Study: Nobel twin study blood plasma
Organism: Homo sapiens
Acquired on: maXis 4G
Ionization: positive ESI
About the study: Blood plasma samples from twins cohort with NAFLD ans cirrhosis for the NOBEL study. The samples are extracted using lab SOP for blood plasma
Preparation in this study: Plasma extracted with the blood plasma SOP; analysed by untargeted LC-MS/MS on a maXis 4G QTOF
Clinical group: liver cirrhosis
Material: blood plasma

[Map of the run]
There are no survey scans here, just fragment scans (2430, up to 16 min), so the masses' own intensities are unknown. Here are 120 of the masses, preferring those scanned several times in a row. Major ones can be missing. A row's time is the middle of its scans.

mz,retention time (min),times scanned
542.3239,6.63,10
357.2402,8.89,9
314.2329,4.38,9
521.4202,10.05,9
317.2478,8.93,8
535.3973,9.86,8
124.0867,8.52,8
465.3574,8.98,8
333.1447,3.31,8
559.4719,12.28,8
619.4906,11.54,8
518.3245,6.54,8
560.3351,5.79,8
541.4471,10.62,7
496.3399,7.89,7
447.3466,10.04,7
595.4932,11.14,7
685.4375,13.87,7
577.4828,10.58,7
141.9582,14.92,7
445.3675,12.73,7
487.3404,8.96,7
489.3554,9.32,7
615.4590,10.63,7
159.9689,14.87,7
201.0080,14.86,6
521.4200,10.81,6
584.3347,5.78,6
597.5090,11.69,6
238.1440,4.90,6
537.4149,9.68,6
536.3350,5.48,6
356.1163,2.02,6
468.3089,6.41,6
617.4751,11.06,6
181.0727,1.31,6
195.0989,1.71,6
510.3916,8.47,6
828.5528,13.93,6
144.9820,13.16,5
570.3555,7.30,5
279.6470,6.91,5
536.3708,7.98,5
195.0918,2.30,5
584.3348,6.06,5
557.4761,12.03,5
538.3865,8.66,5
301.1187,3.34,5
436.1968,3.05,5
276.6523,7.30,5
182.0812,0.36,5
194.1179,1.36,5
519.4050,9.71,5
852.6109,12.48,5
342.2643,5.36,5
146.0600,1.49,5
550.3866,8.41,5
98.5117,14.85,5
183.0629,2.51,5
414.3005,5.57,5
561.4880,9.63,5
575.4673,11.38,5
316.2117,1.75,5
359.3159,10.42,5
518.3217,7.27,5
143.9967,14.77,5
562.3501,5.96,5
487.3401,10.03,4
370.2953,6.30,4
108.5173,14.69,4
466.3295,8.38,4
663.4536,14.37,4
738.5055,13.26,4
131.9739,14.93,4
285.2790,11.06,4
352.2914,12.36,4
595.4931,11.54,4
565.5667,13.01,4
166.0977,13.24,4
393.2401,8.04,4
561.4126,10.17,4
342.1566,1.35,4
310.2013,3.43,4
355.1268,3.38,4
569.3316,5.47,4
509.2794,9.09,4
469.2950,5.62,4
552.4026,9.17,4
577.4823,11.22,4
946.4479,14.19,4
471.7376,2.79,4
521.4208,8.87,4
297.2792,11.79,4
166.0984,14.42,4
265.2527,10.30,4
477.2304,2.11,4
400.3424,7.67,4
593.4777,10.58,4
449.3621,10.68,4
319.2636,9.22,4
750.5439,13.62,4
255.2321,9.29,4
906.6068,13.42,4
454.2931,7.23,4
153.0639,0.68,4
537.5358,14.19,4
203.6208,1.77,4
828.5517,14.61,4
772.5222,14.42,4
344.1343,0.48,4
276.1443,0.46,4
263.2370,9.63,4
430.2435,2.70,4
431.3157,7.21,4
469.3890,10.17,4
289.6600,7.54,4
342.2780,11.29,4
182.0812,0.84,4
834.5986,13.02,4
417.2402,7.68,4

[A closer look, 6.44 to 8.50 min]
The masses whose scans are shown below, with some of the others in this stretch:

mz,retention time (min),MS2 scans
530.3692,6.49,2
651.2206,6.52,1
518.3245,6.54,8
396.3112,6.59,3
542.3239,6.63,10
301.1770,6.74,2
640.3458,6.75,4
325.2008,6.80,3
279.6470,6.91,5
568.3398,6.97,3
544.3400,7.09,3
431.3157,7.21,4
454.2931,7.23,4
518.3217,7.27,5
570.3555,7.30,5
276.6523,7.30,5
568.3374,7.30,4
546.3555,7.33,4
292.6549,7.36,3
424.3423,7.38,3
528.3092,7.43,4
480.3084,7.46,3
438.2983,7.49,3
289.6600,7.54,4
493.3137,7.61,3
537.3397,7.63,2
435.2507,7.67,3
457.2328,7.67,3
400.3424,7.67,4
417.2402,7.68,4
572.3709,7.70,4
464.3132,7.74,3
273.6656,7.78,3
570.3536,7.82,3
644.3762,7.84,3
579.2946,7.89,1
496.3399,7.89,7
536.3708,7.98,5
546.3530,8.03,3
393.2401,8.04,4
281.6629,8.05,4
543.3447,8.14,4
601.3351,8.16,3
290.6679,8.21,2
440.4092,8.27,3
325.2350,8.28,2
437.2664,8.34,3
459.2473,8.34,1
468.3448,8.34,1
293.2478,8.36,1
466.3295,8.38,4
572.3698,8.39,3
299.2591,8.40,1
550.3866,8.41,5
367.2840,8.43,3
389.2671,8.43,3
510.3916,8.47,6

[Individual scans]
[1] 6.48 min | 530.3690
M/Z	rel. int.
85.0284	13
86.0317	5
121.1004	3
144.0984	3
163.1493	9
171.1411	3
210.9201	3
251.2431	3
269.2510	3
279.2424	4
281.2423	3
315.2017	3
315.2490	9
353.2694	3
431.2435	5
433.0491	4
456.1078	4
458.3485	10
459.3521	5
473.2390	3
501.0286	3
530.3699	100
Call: Small ions: 121.1004 C9H13+, 85.0284 C4H5O2+.

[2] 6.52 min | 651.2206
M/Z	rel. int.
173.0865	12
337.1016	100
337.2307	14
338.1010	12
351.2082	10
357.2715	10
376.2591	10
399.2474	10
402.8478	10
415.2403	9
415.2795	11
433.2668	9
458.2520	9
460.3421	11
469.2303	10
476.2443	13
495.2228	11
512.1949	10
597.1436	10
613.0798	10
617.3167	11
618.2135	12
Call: Ion formula probably C36H36NaO10+. This ion alone may not settle the call.

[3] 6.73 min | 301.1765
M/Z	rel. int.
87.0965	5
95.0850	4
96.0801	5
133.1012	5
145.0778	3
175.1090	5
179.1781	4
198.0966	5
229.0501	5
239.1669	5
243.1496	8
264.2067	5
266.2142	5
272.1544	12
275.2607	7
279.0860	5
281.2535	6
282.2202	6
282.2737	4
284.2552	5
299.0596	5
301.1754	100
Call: Small ions: 133.1012 C10H13+, 96.0801 C6H10N+, 95.0850 C7H11+.

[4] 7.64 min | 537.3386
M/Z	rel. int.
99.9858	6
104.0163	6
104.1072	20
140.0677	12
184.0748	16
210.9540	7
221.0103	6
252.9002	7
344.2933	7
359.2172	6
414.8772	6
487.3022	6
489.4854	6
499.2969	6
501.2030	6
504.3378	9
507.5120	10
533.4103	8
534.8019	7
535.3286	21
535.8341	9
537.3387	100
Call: Small ions: 104.1072 C5H14NO+. Commonly read as 104.1072 (choline), though other structures fit.

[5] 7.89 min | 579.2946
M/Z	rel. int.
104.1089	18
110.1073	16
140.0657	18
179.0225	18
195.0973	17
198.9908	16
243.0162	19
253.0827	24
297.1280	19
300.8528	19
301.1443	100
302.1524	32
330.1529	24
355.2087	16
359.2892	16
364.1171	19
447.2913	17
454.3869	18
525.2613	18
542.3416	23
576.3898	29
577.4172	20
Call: Ion formula probably C32H44NaO8+. A better scan would help confirm this. Some main peaks are unassigned, so the spectrum may be mixed.

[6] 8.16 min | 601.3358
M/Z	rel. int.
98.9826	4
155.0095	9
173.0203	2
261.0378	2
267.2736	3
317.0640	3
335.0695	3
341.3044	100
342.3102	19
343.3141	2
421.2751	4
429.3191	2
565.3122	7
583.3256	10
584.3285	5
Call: Likely the lipid LPI 18:0 (C27H53O12P, [M+H]+).
Assigned peaks: 155.0095 C3H8O5P+; 341.3044 C21H41O3+; 565.3122 C27H50O10P+ loss of 2 H2O

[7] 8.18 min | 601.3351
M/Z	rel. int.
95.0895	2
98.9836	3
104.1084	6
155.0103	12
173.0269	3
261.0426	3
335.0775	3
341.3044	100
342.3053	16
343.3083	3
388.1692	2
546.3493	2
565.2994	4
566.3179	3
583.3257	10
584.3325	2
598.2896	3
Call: Likely the lipid LPI 18:0 (C27H53O12P, [M+H]+). A better scan would help confirm this.
Assigned peaks: 155.0103 C3H8O5P+; 341.3044 C21H41O3+

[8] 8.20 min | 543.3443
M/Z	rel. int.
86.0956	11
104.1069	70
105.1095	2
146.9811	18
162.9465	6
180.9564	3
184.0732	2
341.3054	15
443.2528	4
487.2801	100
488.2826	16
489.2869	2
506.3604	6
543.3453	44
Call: Neutral losses: C4H8 to 487.2801. Small ions: 104.1069 C5H14NO+. Commonly read as 104.1069 (choline), though other structures fit.

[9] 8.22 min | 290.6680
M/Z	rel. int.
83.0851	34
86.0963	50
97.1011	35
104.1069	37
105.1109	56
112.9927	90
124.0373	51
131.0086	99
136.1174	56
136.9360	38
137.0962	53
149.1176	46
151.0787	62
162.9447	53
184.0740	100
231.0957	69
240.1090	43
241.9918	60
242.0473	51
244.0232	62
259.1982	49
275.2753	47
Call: Small ions: 86.0963 C5H12N+, 83.0851 C6H11+.

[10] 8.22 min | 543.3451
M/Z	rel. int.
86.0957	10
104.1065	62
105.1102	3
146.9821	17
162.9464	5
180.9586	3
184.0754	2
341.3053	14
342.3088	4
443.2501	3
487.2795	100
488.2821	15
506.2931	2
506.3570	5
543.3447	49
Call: Small ions: 104.1065 C5H14NO+, 86.0957 C5H12N+. Commonly read as 104.1065 (choline), though other structures fit.

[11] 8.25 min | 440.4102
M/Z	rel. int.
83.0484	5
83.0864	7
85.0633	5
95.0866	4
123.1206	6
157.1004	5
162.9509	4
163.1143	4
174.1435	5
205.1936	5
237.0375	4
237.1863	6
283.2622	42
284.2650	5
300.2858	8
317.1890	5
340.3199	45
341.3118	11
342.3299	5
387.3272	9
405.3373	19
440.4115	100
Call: Small ions: 157.1004 C12H13+.

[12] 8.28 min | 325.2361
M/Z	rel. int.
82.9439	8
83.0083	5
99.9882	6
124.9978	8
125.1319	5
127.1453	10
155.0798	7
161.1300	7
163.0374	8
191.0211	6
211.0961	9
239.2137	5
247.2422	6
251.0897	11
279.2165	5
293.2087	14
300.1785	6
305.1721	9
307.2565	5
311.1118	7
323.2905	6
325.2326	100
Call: Neutral losses: CH4O to 293.2087. Small ions: 125.1319 C9H17+.

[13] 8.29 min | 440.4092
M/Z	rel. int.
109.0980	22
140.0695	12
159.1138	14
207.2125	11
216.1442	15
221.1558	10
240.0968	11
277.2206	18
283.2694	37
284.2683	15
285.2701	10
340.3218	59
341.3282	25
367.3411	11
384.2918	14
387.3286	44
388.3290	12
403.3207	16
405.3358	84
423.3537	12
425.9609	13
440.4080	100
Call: Ion formula probably C27H54NO3+. A better scan would help confirm this. Some main peaks are unassigned, so the spectrum may be mixed.

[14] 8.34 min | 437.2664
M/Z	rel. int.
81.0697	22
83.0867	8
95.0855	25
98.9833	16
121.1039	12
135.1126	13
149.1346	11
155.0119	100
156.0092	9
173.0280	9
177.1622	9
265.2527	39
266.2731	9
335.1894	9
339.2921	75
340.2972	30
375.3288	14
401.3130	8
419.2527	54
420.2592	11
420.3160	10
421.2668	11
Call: Ion formula probably C21H42O7P+. A better scan would help confirm this.

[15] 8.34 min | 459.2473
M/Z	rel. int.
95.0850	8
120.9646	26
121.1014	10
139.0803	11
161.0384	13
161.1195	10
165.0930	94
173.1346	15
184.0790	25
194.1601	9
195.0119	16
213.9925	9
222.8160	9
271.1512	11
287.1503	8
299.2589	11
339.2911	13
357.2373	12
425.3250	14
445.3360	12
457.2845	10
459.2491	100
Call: The ion is C21H41NaO7P+. A better scan would help confirm this. Some main peaks are unassigned, so the spectrum may be mixed.

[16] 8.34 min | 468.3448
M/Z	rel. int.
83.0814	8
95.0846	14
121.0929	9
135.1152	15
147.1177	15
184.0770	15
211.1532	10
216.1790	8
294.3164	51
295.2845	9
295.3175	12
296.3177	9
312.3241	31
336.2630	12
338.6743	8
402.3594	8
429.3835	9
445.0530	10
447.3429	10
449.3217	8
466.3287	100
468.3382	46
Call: The ion is C23H51NO6P+. A better scan would help confirm this.

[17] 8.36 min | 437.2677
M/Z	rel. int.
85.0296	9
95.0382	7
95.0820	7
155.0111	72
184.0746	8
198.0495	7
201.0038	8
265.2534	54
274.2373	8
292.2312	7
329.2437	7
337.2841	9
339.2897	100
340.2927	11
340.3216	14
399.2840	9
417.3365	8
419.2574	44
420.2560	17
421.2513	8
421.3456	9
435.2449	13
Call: Ion formula probably C21H42O7P+. A better scan would help confirm this.

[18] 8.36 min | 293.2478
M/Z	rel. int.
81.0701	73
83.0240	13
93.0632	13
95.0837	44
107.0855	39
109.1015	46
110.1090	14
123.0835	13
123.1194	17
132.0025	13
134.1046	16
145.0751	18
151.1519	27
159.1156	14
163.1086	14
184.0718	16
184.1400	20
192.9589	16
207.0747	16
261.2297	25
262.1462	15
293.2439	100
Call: Small ions: 107.0855 C8H11+, 83.0240 C3H3N2O+, 81.0701 C6H9+.

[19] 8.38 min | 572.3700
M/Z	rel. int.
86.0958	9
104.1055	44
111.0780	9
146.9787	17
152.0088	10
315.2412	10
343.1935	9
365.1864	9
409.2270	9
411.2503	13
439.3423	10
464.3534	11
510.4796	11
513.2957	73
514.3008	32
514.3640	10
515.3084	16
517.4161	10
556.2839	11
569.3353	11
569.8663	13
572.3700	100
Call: The ion is C28H56NNaO7P+. A better scan would help confirm this.

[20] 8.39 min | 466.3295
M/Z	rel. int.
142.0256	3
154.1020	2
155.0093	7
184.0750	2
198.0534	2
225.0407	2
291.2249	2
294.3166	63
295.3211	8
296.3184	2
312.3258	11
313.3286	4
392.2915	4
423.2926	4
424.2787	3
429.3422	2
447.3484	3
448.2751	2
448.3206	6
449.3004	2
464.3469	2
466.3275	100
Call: The ion is C23H49NO6P+. A better scan would help confirm this.

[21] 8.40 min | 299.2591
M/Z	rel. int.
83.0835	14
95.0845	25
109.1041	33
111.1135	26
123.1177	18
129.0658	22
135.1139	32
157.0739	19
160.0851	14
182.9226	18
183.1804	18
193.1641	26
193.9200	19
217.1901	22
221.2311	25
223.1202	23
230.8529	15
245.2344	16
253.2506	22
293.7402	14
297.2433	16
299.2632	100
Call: Unassigned.

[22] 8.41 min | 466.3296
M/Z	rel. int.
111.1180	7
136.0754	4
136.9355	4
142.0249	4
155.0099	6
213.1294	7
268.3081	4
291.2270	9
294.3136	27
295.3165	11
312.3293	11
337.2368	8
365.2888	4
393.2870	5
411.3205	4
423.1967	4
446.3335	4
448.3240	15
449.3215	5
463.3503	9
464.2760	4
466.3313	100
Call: Small ions: 136.0754 C8H10NO+.

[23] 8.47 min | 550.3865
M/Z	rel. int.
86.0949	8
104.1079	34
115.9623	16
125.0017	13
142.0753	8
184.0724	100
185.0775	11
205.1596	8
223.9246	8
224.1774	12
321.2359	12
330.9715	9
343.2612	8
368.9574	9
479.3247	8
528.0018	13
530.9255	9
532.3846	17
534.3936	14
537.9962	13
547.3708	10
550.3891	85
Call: [M+H]+ of LPC 20:1, C28H56NO7P (rule-based lipid annotation). The chain is known only by its carbons and double bonds.
Assigned peaks: 184.0724 C5H15NO4P+; 550.3891 C28H57NO7P+ precursor

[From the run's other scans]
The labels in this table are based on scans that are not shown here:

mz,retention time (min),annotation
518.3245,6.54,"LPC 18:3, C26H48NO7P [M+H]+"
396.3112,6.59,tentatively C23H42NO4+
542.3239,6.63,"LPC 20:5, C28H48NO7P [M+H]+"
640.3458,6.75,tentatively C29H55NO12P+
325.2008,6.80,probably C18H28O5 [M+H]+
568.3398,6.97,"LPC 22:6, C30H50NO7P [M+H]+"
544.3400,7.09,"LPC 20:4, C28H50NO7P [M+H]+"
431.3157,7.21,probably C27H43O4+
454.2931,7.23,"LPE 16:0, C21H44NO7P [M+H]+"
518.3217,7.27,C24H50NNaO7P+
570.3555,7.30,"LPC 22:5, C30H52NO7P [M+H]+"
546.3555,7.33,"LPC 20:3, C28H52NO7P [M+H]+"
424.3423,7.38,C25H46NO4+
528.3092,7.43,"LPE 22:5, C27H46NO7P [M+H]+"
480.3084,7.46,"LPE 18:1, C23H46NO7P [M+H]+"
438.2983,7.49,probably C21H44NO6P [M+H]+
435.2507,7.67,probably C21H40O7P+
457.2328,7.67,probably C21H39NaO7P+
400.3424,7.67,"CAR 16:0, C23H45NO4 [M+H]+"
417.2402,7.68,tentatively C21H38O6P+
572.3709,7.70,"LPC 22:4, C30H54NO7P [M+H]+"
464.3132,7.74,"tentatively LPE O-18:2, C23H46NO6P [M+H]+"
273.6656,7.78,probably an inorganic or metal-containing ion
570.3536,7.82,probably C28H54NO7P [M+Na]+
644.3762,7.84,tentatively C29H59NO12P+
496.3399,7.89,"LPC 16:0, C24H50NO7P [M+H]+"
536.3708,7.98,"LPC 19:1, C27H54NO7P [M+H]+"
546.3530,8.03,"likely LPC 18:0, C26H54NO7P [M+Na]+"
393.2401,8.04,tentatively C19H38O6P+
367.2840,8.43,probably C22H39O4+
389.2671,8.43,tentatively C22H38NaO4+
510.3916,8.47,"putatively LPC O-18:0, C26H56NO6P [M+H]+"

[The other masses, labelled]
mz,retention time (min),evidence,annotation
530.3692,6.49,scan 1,unknown
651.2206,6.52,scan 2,tentatively C36H36NaO10+
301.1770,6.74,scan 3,unknown
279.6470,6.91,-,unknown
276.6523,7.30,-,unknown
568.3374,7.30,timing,probably [M+Na]+ of the molecule that gives 546.3555 (LPC 20:3)
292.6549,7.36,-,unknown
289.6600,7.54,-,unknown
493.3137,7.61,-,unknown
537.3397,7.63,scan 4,unknown
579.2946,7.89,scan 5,tentatively C32H44NaO8+ (the spectrum may be mixed)
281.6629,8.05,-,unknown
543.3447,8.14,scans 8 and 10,unknown
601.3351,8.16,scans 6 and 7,"likely LPI 18:0, C27H53O12P [M+H]+"
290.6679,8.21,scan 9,unknown
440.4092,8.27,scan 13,tentatively C27H54NO3+ (the spectrum may be mixed)
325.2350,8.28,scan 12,unknown
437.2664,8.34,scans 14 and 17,tentatively C21H42O7P+
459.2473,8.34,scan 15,probably C21H41NaO7P+ (the spectrum may be mixed)
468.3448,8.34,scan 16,probably C23H51NO6P+
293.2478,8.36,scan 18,unknown
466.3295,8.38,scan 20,probably C23H49NO6P+
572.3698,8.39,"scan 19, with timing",probably [M+Na]+ of the molecule that gives 550.3866 (LPC 20:1)
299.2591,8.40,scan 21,unknown
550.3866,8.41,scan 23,"LPC 20:1, C28H56NO7P [M+H]+"

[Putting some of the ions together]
- At 7.33 min, 2 masses probably come from one molecule, LPC 20:3 (C28H52NO7P): 546.3555 [M+H]+ and 568.3374 [M+Na]+.
- At 8.41 min, 2 masses probably come from one molecule, LPC 20:1 (C28H56NO7P): 550.3866 [M+H]+ and 572.3698 [M+Na]+.